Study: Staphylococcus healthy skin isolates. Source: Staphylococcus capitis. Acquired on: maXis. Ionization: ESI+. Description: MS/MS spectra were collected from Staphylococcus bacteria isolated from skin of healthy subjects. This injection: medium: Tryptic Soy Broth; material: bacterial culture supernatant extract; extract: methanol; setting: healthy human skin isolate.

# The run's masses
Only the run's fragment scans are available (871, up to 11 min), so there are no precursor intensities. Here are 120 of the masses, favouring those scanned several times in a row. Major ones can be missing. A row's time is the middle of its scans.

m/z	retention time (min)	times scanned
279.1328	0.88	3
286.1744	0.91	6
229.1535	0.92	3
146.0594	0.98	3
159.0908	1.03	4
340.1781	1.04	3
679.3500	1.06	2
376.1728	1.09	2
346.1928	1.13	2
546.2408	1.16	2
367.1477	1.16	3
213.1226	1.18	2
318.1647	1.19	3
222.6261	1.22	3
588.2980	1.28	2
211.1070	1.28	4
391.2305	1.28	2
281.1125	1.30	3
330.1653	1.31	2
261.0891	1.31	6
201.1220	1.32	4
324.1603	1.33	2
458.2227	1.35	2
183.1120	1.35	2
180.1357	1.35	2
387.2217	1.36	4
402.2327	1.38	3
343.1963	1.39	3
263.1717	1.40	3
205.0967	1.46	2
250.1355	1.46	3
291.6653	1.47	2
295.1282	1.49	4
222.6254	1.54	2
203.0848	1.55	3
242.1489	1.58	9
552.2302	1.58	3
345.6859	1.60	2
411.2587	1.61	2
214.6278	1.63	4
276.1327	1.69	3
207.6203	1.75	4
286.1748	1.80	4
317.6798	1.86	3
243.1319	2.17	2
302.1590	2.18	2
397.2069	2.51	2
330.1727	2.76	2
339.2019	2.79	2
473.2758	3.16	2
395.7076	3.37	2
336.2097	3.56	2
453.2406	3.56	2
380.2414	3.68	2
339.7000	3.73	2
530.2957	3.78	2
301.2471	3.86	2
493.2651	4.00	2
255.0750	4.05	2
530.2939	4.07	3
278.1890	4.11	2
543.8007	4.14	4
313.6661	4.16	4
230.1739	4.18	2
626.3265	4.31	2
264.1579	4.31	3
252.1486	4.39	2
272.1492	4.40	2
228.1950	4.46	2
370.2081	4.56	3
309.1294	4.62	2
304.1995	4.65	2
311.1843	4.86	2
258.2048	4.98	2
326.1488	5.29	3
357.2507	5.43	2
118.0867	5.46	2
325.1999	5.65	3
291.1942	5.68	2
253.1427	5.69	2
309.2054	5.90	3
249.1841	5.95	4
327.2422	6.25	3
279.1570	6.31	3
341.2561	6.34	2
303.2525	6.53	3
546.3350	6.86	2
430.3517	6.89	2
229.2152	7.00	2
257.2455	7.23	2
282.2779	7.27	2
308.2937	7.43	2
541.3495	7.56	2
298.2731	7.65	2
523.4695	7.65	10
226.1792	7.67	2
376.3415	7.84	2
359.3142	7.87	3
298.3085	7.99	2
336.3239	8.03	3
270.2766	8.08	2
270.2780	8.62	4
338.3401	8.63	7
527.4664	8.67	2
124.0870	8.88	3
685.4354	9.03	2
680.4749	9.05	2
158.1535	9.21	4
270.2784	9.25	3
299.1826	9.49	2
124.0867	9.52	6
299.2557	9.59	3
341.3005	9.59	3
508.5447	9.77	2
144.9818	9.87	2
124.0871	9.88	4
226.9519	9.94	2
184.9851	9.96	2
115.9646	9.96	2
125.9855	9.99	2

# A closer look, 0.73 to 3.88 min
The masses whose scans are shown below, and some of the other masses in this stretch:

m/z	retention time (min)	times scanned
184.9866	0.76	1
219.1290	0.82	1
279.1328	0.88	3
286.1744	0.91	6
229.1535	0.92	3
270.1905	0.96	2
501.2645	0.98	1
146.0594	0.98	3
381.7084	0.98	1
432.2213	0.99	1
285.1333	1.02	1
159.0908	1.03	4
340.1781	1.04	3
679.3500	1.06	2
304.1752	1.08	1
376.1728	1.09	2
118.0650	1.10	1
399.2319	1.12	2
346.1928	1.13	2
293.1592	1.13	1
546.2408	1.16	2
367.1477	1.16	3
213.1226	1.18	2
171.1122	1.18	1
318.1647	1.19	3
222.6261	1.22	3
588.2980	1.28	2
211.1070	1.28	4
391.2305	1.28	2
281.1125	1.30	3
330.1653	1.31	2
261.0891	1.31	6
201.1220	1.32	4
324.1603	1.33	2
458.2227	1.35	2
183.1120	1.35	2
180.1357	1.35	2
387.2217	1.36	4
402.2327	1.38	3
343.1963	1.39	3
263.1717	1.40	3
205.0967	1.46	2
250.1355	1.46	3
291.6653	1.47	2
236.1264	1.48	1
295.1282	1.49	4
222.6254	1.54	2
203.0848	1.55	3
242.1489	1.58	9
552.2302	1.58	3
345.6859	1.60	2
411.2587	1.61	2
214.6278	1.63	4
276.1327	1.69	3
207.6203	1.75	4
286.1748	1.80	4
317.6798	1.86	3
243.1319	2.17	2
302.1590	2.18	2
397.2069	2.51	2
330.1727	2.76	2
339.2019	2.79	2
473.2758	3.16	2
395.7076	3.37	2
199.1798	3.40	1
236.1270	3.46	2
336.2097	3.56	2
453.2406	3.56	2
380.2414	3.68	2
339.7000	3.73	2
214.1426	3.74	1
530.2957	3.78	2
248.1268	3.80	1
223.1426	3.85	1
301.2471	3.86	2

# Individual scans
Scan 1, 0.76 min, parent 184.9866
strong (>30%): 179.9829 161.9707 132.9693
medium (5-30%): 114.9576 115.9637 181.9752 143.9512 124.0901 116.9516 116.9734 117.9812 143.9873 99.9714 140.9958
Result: Reads as inorganic or metal-containing ion.

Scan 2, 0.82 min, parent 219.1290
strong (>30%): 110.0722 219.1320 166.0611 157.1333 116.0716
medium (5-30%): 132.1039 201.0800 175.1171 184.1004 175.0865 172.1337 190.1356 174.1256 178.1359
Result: Unassigned.

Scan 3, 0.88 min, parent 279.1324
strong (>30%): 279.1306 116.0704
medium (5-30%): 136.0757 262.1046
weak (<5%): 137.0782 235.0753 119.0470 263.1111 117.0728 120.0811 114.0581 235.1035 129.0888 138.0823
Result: [M+H]+ of C14H18N2O4; a weak lead is tyrosyl-proline, NC(Cc1ccc(O)cc1)C(=O)N1CCCC1C(=O)O or something close to it. A better scan would help confirm this.
Peak assignments:
- 279.1306 C14H19N2O4+ (precursor)
- 262.1046 C14H16NO4+ loss of NH3
- 136.0757 C8H10NO+
- 120.0811 C8H10N+
- 116.0704 C5H10NO2+
Ranked candidates for C14H18N2O4 [M+H]+:
- tyrosyl-proline, NC(Cc1ccc(O)cc1)C(=O)N1CCCC1C(=O)O 0.35
- other 0.65

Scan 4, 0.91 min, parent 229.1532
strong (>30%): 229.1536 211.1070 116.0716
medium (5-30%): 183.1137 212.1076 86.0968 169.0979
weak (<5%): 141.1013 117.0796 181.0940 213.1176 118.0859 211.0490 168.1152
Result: Tentative composition C11H21N2O3+. Likely class: Carboxylic acids and derivatives.
Peak assignments:
- 229.1536 C11H21N2O3+ (precursor)
- 183.1137 C9H15N2O2+ loss of C2H6O
- 169.0979 C8H13N2O2+ loss of C3H8O
- 141.1013 C7H13N2O+ loss of C4H8O2
- 118.0859 C5H12NO2+
- 116.0716 C5H10NO2+
- 86.0968 C5H12N+
Ranked candidates for C11H20N2O3 [M+H]+:
- H-Ile-Pro-OH, CCC(C)C(N)C(=O)N1CCCC1C(=O)O 0.12
- Leucylproline, CC(C)CC(N)C(=O)N1CCCC1C(=O)O 0.11
- other 0.77

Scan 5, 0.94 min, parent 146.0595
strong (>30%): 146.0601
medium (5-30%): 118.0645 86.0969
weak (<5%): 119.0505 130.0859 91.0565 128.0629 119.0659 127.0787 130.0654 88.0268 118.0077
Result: Ion formula C9H8NO+; adduct and structure open. A better scan would help confirm this.
Peak assignments:
- 146.0601 C9H8NO+ (precursor)
- 119.0505 C8H7O+ loss of HCN
- 118.0645 C8H8N+ loss of CO

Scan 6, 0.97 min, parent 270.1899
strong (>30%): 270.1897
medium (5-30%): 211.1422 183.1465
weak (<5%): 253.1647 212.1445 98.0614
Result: [M+H]+ of C12H23N5O2; a weak lead is cyclo(L-Leu-Arg), CC(C)CC1NC(=O)C(CCCNC(=N)N)NC1=O or something close to it. Likely class: Carboxylic acids and derivatives.
Peak assignments:
- 270.1897 C12H24N5O2+ (precursor)
- 253.1647 C12H21N4O2+ loss of NH3
- 98.0614 C5H8NO+
Ranked candidates for C12H23N5O2 [M+H]+:
- cyclo(L-Leu-Arg), CC(C)CC1NC(=O)C(CCCNC(=N)N)NC1=O 0.36
- CCC(C)C1NC(=O)C(CCCNC(=N)N)NC1=O (in silico) 0.08
- other 0.56

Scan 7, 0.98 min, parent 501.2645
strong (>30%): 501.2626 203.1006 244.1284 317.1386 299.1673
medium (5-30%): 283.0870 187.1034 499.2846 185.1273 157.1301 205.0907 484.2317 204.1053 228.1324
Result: Likely formula C21H36N6O8 ([M+H]+, ion C21H37N6O8+). Likely class: Polypeptides. A better scan would help confirm this.
Peak assignments:
- 501.2626 C21H37N6O8+ (precursor)
- 283.0870 C7H15N4O8+
- 244.1284 C10H18N3O4+
- 205.0907 C6H13N4O4+
- 185.1273 C9H17N2O2+

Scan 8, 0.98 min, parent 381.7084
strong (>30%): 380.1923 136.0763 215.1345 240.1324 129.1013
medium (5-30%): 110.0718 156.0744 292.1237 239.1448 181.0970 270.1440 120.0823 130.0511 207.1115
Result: Not annotated.

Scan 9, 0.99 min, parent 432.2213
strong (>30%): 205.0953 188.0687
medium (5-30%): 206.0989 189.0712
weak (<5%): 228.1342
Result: [M+H]+ of C21H29N5O5; a weak lead is CC(C)CC(NC(=O)C(N)CC(N)=O)C(=O)NC(Cc1c[nH]c2ccccc12)C(=O)O or something close to it. Likely class: Polypeptides.
Peak assignments:
- 228.1342 C10H18N3O3+
Ranked candidates for C21H29N5O5 [M+H]+:
- CC(C)CC(NC(=O)C(N)CC(N)=O)C(=O)NC(Cc1c[nH]c2ccccc12)C(=O)O 0.23
- CCC(C)C(NC(=O)C(N)CC(N)=O)C(=O)NC(Cc1c[nH]c2ccccc12)C(=O)O 0.07
- other 0.70

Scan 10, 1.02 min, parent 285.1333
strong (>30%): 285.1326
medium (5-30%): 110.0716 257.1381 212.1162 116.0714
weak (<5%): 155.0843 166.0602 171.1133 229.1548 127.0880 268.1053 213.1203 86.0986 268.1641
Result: [M+H]+ of C15H16N4O2; a weak lead is CYCLO(-HIS-PHE), O=C1NC(Cc2cnc[nH]2)C(=O)NC1Cc1ccccc1 or something close to it.
Peak assignments:
- 285.1326 C15H17N4O2+ (precursor)
- 268.1053 C15H14N3O2+ loss of NH3
- 257.1381 C14H17N4O+ loss of CO
- 212.1162 C13H14N3+ loss of C2H3NO2
- 166.0602 C7H8N3O2+
- 155.0843 C12H11+
- 127.0880 C6H11N2O+
- 116.0714 C5H10NO2+
- 110.0716 C5H8N3+

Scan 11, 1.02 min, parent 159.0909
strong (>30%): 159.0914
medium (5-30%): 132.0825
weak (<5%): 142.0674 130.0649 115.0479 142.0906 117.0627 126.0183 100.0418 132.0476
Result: Ion formula C10H11N2+; adduct and structure open. A better scan would help confirm this.

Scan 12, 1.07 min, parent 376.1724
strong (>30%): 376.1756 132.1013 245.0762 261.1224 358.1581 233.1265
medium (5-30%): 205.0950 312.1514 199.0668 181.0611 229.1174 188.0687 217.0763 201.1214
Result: Tentative composition C15H26N3O8+. A better scan would help confirm this.
Peak assignments:
- 358.1581 C15H24N3O7+ loss of H2O
- 261.1224 C14H17N2O3+
- 245.0762 C9H13N2O6+
- 233.1265 C13H17N2O2+
- 229.1174 C10H17N2O4+
- 205.0950 C11H13N2O2+
- 201.1214 C9H17N2O3+
- 188.0687 C11H10NO2+
- 181.0611 C8H9N2O3+
- 132.1013 C6H14NO2+

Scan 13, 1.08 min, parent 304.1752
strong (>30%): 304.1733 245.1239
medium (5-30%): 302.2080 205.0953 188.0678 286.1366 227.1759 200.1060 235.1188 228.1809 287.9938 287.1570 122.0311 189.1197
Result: [M+H]+ of C15H21N5O2; a weak lead is N=C(N)NCCCC1NC(=O)C(Cc2ccccc2)NC1=O or something close to it. A better scan would help confirm this.
Peak assignments:
- 304.1733 C15H22N5O2+ (precursor)
- 235.1188 C11H15N4O2+ loss of C4H7N
- 200.1060 C13H14NO+

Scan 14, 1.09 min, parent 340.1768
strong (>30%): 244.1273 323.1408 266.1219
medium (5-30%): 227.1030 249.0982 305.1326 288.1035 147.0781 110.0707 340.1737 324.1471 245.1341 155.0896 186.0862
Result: Tentative composition C18H22N5O2+. A better scan would help confirm this. Much of the strong signal is not assigned to this ion.

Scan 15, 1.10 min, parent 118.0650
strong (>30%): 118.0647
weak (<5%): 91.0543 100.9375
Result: Ion formula C8H8N+; adduct and structure open. A better scan would help confirm this.
Peak assignments:
- 118.0647 C8H8N+ (precursor)
- 91.0543 C7H7+ loss of HCN

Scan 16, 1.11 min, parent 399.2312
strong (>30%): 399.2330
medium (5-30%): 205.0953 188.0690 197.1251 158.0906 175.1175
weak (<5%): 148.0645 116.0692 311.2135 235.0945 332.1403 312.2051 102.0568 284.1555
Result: By mass alone: 116.0692 C5H10NO2+.

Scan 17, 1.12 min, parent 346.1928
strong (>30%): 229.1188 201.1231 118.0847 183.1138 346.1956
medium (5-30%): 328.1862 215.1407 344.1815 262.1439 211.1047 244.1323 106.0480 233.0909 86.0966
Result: [M+H]+ of C15H27N3O6; a weak lead is Glu-Val-Val, CC(C)C(NC(=O)C(NC(=O)C(N)CCC(=O)O)C(C)C)C(=O)O or something close to it.
Peak assignments:
- 346.1956 C15H28N3O6+ (precursor)
- 328.1862 C15H26N3O5+ loss of H2O
- 233.0909 C12H13N2O3+
- 229.1188 C10H17N2O4+
- 215.1407 C10H19N2O3+
- 201.1231 C9H17N2O3+
- 183.1138 C9H15N2O2+
- 118.0847 C5H12NO2+
- 106.0480 C3H8NO3+
- 86.0966 C5H12N+
Ranked candidates for C15H27N3O6 [M+H]+:
- Glu-Val-Val, CC(C)C(NC(=O)C(NC(=O)C(N)CCC(=O)O)C(C)C)C(=O)O 0.36
- other 0.64

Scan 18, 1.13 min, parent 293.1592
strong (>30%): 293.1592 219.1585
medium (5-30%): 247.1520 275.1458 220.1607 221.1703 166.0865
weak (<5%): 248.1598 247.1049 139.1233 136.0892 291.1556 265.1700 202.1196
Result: Tentative composition C14H21N4O3+.

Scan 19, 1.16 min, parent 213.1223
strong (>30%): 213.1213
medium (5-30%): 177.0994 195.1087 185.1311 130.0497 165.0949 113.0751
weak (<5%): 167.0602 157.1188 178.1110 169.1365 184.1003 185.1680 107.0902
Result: Tentative composition C10H17N2O3+. A better scan would help confirm this.

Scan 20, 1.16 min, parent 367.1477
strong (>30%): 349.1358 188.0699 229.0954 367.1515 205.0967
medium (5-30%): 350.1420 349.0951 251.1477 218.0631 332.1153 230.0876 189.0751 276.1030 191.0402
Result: Likely formula C17H22N2O7 ([M+H]+, ion C17H23N2O7+). A better scan would help confirm this.
Peak assignments:
- 367.1515 C17H23N2O7+ (precursor)
- 349.1358 C17H21N2O6+ loss of H2O
- 332.1153 C17H18NO6+ loss of H2O + NH3
- 229.0954 C13H13N2O2+
- 218.0631 C8H12NO6+
- 205.0967 C11H13N2O2+
- 188.0699 C11H10NO2+

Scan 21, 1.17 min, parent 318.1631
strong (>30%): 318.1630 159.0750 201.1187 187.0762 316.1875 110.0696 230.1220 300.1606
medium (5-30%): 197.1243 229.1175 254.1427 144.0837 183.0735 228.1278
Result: Tentative composition C13H24N3O6+. A better scan would help confirm this.

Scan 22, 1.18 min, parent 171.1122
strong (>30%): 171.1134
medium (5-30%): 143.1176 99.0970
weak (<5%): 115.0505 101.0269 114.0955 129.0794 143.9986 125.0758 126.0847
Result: Tentative composition C8H15N2O2+. May be an in-source fragment.

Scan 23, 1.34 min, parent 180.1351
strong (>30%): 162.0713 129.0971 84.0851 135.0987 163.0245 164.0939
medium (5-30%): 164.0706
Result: Tentative composition C9H19NNaO+. This ion alone may not settle the call. Much of the strong signal is not assigned to this ion.

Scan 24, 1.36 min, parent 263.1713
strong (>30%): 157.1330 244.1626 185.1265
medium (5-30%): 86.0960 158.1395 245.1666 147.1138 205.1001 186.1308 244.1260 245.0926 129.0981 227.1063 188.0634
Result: Mass differences fit C6H6 to 185.1265. By mass alone: 86.0960 C5H12N+.

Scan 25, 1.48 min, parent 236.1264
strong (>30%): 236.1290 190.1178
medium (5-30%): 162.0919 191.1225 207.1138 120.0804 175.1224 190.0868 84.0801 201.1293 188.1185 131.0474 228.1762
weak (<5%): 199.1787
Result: Ion formula C13H18NO3+; adduct and structure open. A better scan would help confirm this.

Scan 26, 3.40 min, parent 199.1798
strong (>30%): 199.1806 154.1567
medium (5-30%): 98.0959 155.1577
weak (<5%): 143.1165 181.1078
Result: Tentative composition C11H23N2O+. May be an in-source fragment.

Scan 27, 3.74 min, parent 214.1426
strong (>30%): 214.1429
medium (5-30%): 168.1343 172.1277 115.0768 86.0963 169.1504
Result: Tentative composition C11H20NO3+.

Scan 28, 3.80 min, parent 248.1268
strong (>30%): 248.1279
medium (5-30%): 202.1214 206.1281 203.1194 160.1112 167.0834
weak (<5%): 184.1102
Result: Tentative composition C14H18NO3+.
Peak assignments:
- 248.1279 C14H18NO3+ (precursor)
- 202.1214 C13H16NO+ loss of CH2O2
- 184.1102 C13H14N+ loss of CH2O2 + H2O
- 167.0834 C13H11+
- 160.1112 C11H14N+ loss of C3H4O3
Ranked candidates for C14H17NO3 [M+H]+:
- 3-Methyl-2-(1-oxoisoindolin-2-yl)pentanoic acid, CCC(C)C(C(=O)O)N1Cc2ccccc2C1=O 0.20
- other 0.80

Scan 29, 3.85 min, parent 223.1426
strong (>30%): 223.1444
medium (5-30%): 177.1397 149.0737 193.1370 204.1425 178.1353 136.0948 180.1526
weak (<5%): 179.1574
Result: Formula candidates: C10H24O3P+ 0.12.

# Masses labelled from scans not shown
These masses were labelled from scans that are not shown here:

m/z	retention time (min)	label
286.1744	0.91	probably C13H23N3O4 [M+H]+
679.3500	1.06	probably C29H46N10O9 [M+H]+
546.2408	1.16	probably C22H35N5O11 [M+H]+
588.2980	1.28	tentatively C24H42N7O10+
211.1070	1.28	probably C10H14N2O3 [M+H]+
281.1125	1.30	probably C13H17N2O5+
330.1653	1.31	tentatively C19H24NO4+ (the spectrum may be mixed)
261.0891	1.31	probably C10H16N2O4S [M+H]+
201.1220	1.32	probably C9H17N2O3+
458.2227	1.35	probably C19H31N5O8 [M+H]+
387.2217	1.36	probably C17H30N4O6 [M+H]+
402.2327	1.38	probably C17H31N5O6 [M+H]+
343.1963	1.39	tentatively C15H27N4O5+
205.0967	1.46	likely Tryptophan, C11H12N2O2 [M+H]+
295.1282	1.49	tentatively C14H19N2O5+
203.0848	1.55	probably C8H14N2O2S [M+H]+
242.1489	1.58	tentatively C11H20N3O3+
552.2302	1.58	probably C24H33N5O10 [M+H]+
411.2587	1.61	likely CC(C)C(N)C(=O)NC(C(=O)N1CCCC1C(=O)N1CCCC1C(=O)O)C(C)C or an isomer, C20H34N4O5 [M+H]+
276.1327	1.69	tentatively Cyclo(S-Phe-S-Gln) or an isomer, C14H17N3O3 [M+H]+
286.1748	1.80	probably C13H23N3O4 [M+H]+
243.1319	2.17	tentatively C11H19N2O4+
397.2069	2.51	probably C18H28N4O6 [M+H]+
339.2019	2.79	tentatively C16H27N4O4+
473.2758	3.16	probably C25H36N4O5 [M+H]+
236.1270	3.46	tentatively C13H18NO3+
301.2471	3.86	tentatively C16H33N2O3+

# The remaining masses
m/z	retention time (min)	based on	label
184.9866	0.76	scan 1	probably an inorganic or metal-containing ion
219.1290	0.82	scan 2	unassigned
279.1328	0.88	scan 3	tentatively tyrosyl-proline or an isomer, C14H18N2O4 [M+H]+
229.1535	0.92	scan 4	tentatively C11H21N2O3+
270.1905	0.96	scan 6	tentatively cyclo(L-Leu-Arg) or an isomer, C12H23N5O2 [M+H]+
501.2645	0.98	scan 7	probably C21H36N6O8 [M+H]+
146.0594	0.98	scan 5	probably C9H8NO+
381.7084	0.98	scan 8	unassigned
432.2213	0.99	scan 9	tentatively CC(C)CC(NC(=O)C(N)CC(N)=O)C(=O)NC(Cc1c[nH]c2ccccc12)C(=O)O or an isomer, C21H29N5O5 [M+H]+
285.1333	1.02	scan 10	tentatively CYCLO(-HIS-PHE) or an isomer, C15H16N4O2 [M+H]+
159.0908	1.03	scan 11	probably C10H11N2+
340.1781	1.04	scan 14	tentatively C18H22N5O2+ (the spectrum may be mixed)
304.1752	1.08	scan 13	tentatively N=C(N)NCCCC1NC(=O)C(Cc2ccccc2)NC1=O or an isomer, C15H21N5O2 [M+H]+
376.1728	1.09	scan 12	tentatively C15H26N3O8+
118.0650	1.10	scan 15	probably C8H8N+
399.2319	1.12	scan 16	unassigned
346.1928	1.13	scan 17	tentatively Glu-Val-Val or an isomer, C15H27N3O6 [M+H]+
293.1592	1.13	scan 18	tentatively C14H21N4O3+
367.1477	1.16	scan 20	probably C17H22N2O7 [M+H]+
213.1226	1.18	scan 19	tentatively C10H17N2O3+
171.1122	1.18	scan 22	tentatively C8H15N2O2+
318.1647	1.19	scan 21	tentatively C13H24N3O6+
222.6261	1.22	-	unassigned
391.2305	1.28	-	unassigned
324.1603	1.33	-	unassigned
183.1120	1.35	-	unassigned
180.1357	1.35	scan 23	tentatively C9H19NNaO+ (the spectrum may be mixed)
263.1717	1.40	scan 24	unassigned
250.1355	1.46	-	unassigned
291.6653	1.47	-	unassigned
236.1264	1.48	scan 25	probably C13H18NO3+
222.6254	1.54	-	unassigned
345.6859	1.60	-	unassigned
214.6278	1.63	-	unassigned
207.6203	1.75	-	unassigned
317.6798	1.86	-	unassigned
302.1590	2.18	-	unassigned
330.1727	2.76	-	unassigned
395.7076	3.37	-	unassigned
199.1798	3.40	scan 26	tentatively C11H23N2O+
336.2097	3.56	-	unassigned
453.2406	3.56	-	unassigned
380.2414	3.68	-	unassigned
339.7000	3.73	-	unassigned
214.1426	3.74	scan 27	tentatively C11H20NO3+
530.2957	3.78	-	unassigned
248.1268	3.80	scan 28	tentatively C14H18NO3+
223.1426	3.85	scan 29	unassigned